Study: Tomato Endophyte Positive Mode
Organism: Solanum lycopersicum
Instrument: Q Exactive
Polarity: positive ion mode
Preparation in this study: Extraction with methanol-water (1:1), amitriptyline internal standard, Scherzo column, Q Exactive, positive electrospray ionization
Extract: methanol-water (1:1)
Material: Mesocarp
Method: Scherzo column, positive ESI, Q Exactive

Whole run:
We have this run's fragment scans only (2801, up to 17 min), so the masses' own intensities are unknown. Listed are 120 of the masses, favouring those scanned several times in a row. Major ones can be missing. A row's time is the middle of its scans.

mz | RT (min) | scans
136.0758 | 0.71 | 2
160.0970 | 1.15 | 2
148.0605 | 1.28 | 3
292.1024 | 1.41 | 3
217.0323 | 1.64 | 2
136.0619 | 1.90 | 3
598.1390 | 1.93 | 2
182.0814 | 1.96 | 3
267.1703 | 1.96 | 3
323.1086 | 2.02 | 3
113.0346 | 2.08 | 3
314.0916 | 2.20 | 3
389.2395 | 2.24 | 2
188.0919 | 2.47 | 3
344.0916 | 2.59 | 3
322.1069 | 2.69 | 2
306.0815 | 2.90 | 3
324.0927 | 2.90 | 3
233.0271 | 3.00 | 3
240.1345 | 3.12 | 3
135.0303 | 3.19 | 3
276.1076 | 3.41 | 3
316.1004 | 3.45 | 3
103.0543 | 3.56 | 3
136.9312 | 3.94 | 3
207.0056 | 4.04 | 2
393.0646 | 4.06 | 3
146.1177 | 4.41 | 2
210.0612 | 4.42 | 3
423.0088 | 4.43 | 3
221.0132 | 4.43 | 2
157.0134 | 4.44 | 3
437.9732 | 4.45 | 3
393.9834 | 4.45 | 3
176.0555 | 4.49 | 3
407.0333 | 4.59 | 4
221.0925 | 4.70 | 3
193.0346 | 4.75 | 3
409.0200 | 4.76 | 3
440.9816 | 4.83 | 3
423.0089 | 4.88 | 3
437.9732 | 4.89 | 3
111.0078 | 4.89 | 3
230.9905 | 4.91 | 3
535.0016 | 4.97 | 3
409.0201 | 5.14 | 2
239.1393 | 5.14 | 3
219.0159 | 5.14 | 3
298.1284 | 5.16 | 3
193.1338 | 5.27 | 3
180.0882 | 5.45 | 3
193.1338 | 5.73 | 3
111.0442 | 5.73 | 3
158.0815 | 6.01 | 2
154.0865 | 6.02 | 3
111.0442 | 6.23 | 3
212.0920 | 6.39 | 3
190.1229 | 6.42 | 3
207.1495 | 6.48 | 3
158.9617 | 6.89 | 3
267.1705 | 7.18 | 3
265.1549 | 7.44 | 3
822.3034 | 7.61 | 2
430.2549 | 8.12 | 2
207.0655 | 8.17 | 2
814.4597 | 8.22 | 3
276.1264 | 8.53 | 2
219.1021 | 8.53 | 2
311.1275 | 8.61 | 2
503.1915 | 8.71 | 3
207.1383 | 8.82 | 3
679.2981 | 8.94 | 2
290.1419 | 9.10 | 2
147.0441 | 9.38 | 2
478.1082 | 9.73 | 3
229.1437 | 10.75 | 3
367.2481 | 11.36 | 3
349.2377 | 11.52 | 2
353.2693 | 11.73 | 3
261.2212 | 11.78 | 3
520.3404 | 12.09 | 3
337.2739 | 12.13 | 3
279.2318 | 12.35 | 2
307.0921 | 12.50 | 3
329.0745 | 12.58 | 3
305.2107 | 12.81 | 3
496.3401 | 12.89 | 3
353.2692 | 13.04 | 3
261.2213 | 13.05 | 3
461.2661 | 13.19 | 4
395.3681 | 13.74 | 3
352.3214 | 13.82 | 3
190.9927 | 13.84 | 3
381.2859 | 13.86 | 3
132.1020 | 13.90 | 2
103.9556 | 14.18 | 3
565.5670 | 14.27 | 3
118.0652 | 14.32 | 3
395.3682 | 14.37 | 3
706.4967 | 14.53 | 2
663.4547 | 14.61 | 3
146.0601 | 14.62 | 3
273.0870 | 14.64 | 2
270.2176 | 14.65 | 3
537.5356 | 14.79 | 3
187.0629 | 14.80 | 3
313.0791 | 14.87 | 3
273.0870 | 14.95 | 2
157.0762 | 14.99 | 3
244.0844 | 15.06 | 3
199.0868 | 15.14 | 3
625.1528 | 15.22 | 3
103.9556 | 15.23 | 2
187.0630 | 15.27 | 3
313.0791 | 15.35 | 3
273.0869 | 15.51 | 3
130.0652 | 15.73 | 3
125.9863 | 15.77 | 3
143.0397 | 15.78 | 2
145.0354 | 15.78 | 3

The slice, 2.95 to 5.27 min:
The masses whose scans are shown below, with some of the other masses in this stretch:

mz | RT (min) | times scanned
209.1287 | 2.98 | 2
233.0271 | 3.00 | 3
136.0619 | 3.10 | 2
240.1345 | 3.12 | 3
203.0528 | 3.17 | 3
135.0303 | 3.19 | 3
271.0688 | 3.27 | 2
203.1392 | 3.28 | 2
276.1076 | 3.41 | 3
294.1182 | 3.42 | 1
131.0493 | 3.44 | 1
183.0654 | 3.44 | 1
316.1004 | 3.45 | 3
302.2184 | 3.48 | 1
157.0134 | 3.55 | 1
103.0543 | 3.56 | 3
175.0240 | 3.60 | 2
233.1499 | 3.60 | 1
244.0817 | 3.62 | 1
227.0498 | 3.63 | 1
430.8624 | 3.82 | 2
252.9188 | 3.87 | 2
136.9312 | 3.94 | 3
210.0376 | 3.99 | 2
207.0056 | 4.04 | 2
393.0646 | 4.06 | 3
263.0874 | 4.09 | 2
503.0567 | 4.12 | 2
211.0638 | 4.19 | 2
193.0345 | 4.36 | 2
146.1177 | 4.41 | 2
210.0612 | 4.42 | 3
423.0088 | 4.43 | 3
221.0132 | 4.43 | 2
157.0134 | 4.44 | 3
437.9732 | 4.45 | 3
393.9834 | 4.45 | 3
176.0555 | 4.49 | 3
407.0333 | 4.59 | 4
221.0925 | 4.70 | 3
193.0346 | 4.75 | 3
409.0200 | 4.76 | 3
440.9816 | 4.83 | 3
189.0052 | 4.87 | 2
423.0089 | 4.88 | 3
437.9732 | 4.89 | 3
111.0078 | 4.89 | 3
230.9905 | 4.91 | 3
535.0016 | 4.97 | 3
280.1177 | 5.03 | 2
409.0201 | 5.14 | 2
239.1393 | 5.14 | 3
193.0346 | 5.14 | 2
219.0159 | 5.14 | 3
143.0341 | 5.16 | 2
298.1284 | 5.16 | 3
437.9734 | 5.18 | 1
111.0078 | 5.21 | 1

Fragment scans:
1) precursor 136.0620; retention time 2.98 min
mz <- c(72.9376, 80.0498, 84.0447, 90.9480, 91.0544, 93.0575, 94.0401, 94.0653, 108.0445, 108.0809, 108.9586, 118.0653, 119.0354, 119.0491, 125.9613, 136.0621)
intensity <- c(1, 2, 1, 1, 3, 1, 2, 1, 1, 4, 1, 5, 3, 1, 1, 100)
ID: Composition C5H6N5+; not identified further.

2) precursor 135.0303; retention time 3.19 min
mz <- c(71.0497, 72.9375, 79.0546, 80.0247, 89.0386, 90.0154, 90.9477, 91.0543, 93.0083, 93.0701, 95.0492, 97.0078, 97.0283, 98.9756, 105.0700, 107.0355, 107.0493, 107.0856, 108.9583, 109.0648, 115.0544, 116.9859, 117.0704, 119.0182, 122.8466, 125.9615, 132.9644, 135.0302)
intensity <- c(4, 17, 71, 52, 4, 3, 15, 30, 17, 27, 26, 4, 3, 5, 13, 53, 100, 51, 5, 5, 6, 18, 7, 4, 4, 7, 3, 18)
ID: Composition C5H3N4O+; not identified further. A better scan would help confirm this.

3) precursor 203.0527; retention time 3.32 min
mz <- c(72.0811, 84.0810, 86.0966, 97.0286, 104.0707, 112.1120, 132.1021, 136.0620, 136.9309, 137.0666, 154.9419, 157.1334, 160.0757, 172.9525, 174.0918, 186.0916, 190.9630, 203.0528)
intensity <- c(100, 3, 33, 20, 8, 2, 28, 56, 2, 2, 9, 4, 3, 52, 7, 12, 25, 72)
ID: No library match. No confident formula. Fragments with one fitting formula: 136.0620 C5H6N5+.

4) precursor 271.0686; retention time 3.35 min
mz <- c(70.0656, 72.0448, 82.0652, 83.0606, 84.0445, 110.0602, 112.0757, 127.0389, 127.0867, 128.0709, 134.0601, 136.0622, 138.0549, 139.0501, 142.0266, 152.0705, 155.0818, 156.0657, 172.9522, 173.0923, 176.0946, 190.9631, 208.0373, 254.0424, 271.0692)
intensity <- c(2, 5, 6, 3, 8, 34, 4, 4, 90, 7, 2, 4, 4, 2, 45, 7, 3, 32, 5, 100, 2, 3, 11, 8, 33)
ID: Composition C7H16N2O7P+; not identified further. (p = 1.00). Class: Carboxylic acids and derivatives.
Peak assignments:
- 271.0692 precursor
- 254.0424 C7H13NO7P+ (loss of NH3)
- 208.0373 C6H11NO5P+ (loss of CH5NO2)
- 173.0923 C7H13N2O3+ (loss of H3PO4)
- 142.0266 C2H9NO4P+
- 138.0549 C7H8NO2+
- 128.0709 C6H10NO2+
- 127.0867 C6H11N2O+
- 112.0757 C6H10NO+
- 110.0602 C6H8NO+
- 84.0445 C4H6NO+
- 82.0652 C5H8N+
- 72.0448 C3H6NO+

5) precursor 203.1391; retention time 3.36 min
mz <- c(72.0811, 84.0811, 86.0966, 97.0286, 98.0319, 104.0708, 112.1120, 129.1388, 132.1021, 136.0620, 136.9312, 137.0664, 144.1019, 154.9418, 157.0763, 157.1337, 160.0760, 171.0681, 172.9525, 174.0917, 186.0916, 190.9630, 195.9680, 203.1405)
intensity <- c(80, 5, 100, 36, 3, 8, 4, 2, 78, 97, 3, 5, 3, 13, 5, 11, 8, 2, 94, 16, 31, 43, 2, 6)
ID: C9H19N2O3+; most likely C9H18N2O3 as [M+H]+. No structure assigned. (p = 0.95). Class: Carboxylic acids and derivatives.
Peak assignments:
- 203.1405 precursor
- 157.1337 C8H17N2O+ (loss of CH2O2)
- 132.1021 C6H14NO2+ (loss of C3H5NO)
- 112.1120 C7H14N+ (loss of C2H5NO3)
- 104.0708 C4H10NO2+ (loss of C5H9NO)
- 97.0286 C5H5O2+
- 86.0966 C5H12N+
- 84.0811 C5H10N+
- 72.0811 C4H10N+
Candidates for C9H18N2O3 [M+H]+, with the chance of each:
- Ala-Ile, CCC(C)C(NC(=O)C(C)N)C(=O)O 0.10
- Ala-Leu, CC(C)CC(NC(=O)C(C)N)C(=O)O 0.05
- not listed 0.85

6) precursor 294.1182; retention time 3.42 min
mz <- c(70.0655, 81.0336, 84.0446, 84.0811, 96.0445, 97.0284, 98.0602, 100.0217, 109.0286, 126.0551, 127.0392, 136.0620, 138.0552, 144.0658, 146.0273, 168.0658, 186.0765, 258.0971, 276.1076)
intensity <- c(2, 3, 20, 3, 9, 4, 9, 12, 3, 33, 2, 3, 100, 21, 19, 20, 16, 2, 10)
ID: Level 2: N-Acetylmuramic Acid | C11H19NO8 | [M+H]+ | CC(O)=NC1C(O)OC(CO)C(O)C1OC(C)C(=O)O. Compound class: Organooxygen compounds.
Peak assignments:
- 276.1076 C11H18NO7+ (loss of H2O)
- 186.0765 C8H12NO4+
- 168.0658 C8H10NO3+
- 144.0658 C6H10NO3+
- 138.0552 C7H8NO2+
- 127.0392 C6H7O3+
- 126.0551 C6H8NO2+
- 109.0286 C6H5O2+
- 98.0602 C5H8NO+
- 97.0284 C5H5O2+
- 96.0445 C5H6NO+
- 84.0446 C4H6NO+
- 81.0336 C5H5O+

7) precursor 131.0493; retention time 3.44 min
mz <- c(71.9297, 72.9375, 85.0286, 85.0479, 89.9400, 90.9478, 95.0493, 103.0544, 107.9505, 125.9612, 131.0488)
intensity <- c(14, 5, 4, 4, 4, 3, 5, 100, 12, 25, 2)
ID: C9H8O2, seen as [M+H-H2O]+. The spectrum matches Cinnamic acid, O=C(O)C=Cc1ccccc1 (MSI level 2). Compound class: Phenylpropanoids and polyketides / Cinnamic acids and derivatives.
Peak assignments:
- 131.0488 precursor
- 103.0544 C8H7+ (loss of CO)

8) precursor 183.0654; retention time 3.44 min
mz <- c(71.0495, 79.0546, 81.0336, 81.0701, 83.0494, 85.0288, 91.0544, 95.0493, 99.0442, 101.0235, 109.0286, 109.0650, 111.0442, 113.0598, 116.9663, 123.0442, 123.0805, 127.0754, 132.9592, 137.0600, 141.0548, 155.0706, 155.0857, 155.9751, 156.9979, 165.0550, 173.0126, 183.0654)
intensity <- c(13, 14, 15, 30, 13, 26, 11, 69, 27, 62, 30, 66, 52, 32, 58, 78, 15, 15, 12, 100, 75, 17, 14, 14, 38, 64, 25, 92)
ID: Composition C9H11O4+; not identified further. (p = 0.99).
Peak assignments:
- 183.0654 precursor
- 165.0550 C9H9O3+ (loss of H2O)
- 155.0706 C8H11O3+ (loss of CO)
- 141.0548 C7H9O3+ (loss of C2H2O)
- 137.0600 C8H9O2+ (loss of CH2O2)
- 127.0754 C7H11O2+ (loss of C2O2)
- 123.0442 C7H7O2+ (loss of C2H4O2)
- 113.0598 C6H9O2+ (loss of C3H2O2)
- 111.0442 C6H7O2+ (loss of C3H4O2)
- 109.0650 C7H9O+ (loss of C2H2O3)
- 109.0286 C6H5O2+ (loss of C3H6O2)
- 101.0235 C4H5O3+ (loss of C5H6O)
- 99.0442 C5H7O2+ (loss of C4H4O2)
- 95.0493 C6H7O+ (loss of C3H4O3)
- 91.0544 C7H7+ (loss of C2H4O4)
- 85.0288 C4H5O2+ (loss of C5H6O2)
- 83.0494 C5H7O+
- 81.0701 C6H9+
- 81.0336 C5H5O+
- 79.0546 C6H7+
- 71.0495 C4H7O+

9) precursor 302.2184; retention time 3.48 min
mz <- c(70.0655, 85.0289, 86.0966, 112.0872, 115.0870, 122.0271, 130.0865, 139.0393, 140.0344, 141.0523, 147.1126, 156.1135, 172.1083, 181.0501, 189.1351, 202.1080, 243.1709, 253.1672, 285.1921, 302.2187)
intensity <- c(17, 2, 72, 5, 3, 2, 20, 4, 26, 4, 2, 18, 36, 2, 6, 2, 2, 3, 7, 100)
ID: C13H28N5O3+; most likely C13H27N5O3 as [M+H]+. No structure assigned. (p = 0.99). Class: Carboxylic acids and derivatives.
Peak assignments:
- 302.2187 precursor
- 285.1921 C13H25N4O3+ (loss of NH3)
- 253.1672 C12H21N4O2+
- 189.1351 C7H17N4O2+
- 172.1083 C7H14N3O2+
- 156.1135 C7H14N3O+
- 140.0344 C6H6NO3+
- 139.0393 C7H7O3+
- 130.0865 C6H12NO2+
- 115.0870 C5H11N2O+
- 112.0872 C5H10N3+
- 86.0966 C5H12N+
- 70.0655 C4H8N+

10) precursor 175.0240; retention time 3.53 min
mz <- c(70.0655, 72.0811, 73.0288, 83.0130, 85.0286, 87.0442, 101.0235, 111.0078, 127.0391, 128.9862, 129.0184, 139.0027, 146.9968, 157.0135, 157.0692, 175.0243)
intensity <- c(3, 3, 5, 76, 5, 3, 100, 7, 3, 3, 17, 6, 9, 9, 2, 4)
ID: Composition C6H7O6+; not identified further. (p = 1.00).
Peak assignments:
- 175.0243 precursor
- 157.0135 C6H5O5+ (loss of H2O)
- 129.0184 C5H5O4+ (loss of CH2O2)
- 111.0078 C5H3O3+ (loss of CH2O2 + H2O)
- 101.0235 C4H5O3+ (loss of C2H2O3)
- 85.0286 C4H5O2+ (loss of C2H2O4)
- 83.0130 C4H3O2+ (loss of C2H4O4)
- 73.0288 C3H5O2+

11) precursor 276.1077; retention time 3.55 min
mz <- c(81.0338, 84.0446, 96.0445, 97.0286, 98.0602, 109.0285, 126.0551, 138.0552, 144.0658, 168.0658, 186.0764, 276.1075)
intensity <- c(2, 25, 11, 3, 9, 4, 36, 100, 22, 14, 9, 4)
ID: Elutes with scan 6, and together they fit one molecule, C11H19NO8, as [M+H]+ there and [M+H-H2O]+ here. So this ion is probably C11H18NO7+.
Peak assignments:
- 276.1075 precursor
- 186.0764 C8H12NO4+ (loss of C3H6O3)
- 168.0658 C8H10NO3+
- 144.0658 C6H10NO3+
- 138.0552 C7H8NO2+
- 126.0551 C6H8NO2+
- 98.0602 C5H8NO+
- 96.0445 C5H6NO+
- 84.0446 C4H6NO+

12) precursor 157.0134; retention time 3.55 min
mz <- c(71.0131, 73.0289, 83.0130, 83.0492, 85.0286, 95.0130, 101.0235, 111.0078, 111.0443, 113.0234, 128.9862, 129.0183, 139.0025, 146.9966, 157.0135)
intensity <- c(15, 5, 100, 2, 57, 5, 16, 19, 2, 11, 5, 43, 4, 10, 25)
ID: Composition C6H5O5+; not identified further. (p = 1.00).
Peak assignments:
- 157.0135 precursor
- 129.0183 C5H5O4+ (loss of CO)
- 113.0234 C5H5O3+ (loss of CO2)
- 111.0078 C5H3O3+ (loss of CH2O2)
- 101.0235 C4H5O3+ (loss of C2O2)
- 95.0130 C5H3O2+ (loss of CH2O3)
- 85.0286 C4H5O2+ (loss of C2O3)
- 83.0130 C4H3O2+ (loss of C2H2O3)
- 73.0289 C3H5O2+ (loss of C3O3)
- 71.0131 C3H3O2+ (loss of C3H2O3)

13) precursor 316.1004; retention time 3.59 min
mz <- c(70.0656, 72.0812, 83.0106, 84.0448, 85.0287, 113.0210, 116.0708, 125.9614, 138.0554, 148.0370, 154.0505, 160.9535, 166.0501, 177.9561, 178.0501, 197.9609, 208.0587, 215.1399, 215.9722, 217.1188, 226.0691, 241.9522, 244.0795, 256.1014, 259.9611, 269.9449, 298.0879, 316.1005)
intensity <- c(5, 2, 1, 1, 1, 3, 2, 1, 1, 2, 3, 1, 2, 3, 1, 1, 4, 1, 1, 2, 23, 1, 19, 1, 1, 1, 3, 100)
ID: Elutes with scan 6, and together they fit one molecule, C11H19NO8, as [M+H]+ there and [M+Na]+ here. C11H19NO8, [M+Na]+: N-Acetylmuramic Acid or an isomer (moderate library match). CC(O)=NC1C(O)OC(CO)C(O)C1OC(C)C(=O)O. (Organooxygen compounds).
Peak assignments:
- 316.1005 precursor
- 244.0795 C8H15NNaO6+ (loss of C3H4O2)
- 226.0691 C8H13NNaO5+ (loss of C3H6O3)
- 208.0587 C8H11NNaO4+
- 166.0501 C8H8NO3+
- 148.0370 C6H7NNaO2+
- 138.0554 C7H8NO2+
- 113.0210 C3H6NaO3+
- 84.0448 C4H6NO+
- 83.0106 C2H4NaO2+

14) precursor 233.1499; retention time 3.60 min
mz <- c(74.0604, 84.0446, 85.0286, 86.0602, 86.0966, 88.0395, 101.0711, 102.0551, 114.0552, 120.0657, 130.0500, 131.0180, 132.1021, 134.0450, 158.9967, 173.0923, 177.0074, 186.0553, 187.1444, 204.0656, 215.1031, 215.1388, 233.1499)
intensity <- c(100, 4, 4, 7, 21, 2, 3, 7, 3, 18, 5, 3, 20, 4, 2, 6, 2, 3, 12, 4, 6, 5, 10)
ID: C10H21N2O4+; most likely C10H20N2O4 as [M+H]+. No structure assigned. (p = 1.00). Class: Carboxylic acids and derivatives.
Peak assignments:
- 233.1499 precursor
- 215.1388 C10H19N2O3+ (loss of H2O)
- 187.1444 C9H19N2O2+ (loss of CH2O2)
- 173.0923 C7H13N2O3+ (loss of C3H8O)
- 132.1021 C6H14NO2+
- 130.0500 C5H8NO3+
- 120.0657 C4H10NO3+
- 102.0551 C4H8NO2+
- 86.0966 C5H12N+
- 86.0602 C4H8NO+
- 74.0604 C3H8NO+

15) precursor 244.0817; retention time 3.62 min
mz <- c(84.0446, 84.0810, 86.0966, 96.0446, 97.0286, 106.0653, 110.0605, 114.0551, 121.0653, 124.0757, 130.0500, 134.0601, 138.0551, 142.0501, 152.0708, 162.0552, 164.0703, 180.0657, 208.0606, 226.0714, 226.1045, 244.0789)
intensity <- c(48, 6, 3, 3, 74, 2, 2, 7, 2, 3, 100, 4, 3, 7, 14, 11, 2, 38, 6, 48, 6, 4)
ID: Composition C10H14NO6+; not identified further. (p = 1.00). Class: Carboxylic acids and derivatives.
Peak assignments:
- 226.0714 C10H12NO5+ (loss of H2O)
- 208.0606 C10H10NO4+ (loss of 2 H2O)
- 180.0657 C9H10NO3+ (loss of CH2O2 + H2O)
- 162.0552 C9H8NO2+
- 152.0708 C8H10NO2+ (loss of C2H4O4)
- 142.0501 C6H8NO3+
- 134.0601 C8H8NO+
- 130.0500 C5H8NO3+
- 114.0551 C5H8NO2+
- 97.0286 C5H5O2+
- 84.0810 C5H10N+
- 84.0446 C4H6NO+

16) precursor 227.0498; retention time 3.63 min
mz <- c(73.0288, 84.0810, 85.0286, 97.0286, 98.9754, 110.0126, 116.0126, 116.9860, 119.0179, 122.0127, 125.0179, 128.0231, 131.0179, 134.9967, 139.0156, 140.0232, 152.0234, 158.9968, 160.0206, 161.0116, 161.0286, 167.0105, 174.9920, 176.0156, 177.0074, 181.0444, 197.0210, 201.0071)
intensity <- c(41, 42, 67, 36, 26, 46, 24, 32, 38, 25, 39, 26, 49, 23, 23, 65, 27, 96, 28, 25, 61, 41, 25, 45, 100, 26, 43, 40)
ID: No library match. No confident formula. Precursor loses CH2O2 to 181.0444. Fragments with one fitting formula: 97.0286 C5H5O2+, 85.0286 C4H5O2+, 84.0810 C5H10N+, 73.0288 C3H5O2+.

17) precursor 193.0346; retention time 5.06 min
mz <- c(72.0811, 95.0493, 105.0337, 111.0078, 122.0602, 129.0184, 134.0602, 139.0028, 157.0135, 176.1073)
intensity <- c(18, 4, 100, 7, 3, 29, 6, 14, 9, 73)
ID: Composition C6H9O7+; not identified further. Some main peaks are unassigned, so the spectrum may be mixed.

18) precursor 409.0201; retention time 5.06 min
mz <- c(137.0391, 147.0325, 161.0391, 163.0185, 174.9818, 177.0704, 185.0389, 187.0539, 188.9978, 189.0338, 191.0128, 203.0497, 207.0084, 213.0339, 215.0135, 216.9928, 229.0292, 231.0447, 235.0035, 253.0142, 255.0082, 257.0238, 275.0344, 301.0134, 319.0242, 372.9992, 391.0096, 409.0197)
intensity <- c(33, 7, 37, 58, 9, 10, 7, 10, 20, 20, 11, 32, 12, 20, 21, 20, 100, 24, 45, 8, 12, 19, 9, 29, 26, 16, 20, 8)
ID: Reads as metal adduct ion. (p = 0.76)

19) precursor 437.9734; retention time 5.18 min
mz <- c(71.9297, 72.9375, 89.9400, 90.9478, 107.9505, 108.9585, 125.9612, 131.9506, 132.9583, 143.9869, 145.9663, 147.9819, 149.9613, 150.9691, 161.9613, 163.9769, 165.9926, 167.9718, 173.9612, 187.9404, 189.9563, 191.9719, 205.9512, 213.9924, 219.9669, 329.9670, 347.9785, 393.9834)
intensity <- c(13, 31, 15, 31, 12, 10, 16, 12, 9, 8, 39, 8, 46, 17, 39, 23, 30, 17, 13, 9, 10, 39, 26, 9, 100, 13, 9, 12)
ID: Reads as inorganic or metal-containing ion. (p = 0.80)

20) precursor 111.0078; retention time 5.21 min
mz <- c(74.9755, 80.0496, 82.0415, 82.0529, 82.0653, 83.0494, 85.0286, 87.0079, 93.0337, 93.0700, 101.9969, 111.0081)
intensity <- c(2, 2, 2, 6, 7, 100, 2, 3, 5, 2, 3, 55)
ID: Composition C5H3O3+; not identified further. Possibly formed in the source.

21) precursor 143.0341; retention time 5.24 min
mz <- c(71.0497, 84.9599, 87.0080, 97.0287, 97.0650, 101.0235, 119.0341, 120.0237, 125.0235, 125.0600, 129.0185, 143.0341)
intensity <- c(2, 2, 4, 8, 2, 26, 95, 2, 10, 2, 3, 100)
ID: Composition C6H7O4+; not identified further.

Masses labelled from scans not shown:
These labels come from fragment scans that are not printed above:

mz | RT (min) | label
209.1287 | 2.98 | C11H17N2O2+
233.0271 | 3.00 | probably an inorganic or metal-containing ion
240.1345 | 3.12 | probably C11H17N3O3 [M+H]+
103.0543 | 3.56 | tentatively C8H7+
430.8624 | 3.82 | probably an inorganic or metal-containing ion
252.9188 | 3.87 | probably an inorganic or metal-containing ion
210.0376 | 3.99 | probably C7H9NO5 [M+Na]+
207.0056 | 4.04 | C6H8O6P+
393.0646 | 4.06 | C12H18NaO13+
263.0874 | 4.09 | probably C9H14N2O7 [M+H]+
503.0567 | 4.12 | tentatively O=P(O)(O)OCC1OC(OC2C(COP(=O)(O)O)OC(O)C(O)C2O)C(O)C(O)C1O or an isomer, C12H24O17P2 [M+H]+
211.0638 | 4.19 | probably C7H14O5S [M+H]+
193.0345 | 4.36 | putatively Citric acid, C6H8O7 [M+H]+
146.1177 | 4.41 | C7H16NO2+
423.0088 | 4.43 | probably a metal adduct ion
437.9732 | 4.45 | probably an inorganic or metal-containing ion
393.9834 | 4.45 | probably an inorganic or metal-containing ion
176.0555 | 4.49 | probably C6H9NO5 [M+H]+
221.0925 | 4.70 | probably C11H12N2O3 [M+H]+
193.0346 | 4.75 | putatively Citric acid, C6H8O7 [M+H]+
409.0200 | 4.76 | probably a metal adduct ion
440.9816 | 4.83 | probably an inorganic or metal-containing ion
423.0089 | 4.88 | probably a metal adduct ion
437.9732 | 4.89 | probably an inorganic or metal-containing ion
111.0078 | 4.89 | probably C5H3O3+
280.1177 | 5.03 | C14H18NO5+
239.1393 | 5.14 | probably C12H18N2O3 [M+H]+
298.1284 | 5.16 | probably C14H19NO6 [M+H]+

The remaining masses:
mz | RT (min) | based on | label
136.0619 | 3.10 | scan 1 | probably C5H6N5+
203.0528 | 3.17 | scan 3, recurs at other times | unknown (perhaps background, or a peak's tail)
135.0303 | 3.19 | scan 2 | probably C5H3N4O+
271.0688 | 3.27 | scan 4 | C7H16N2O7P+
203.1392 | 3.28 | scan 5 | probably C9H18N2O3 [M+H]+
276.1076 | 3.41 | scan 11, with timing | probably [M+H-H2O]+ of the molecule that gives 294.1182 (putatively N-Acetylmuramic Acid)
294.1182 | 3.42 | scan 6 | putatively N-Acetylmuramic Acid, C11H19NO8 [M+H]+
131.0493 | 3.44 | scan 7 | putatively Cinnamic acid, C9H8O2 [M+H-H2O]+
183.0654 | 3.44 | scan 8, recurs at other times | C9H11O4+ (perhaps background, or a peak's tail)
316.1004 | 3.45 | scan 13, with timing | probably [M+Na]+ of the molecule that gives 294.1182 (putatively N-Acetylmuramic Acid)
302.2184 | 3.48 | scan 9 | probably C13H27N5O3 [M+H]+
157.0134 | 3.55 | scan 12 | C6H5O5+
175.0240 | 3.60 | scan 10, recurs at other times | C6H7O6+ (perhaps background, or a peak's tail)
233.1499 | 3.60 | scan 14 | probably C10H20N2O4 [M+H]+
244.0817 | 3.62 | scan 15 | C10H14NO6+
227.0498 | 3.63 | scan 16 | unknown
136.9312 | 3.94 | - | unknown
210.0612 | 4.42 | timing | probably [M+NH4]+ of the molecule that gives 193.0345 (putatively Citric acid)
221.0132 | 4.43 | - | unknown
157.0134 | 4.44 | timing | probably [M+H-2H2O]+ of the molecule that gives 193.0345 (putatively Citric acid)
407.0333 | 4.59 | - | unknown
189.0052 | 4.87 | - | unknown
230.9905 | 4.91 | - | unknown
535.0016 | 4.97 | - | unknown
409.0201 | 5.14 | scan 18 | probably a metal adduct ion
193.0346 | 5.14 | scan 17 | probably C6H9O7+ (the spectrum may be mixed)
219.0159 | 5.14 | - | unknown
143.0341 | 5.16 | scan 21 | probably C6H7O4+
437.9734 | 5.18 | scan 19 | probably an inorganic or metal-containing ion
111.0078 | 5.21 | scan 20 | probably C5H3O3+

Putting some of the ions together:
- At 3.42 min, 3 masses probably come from one molecule, putatively N-Acetylmuramic Acid (C11H19NO8): 294.1182 [M+H]+, 316.1004 [M+Na]+ and 276.1076 [M+H-H2O]+.
- At 4.36 min, 3 masses probably come from one molecule, putatively Citric acid (C6H8O7): 193.0345 [M+H]+, 210.0612 [M+NH4]+ and 157.0134 [M+H-2H2O]+.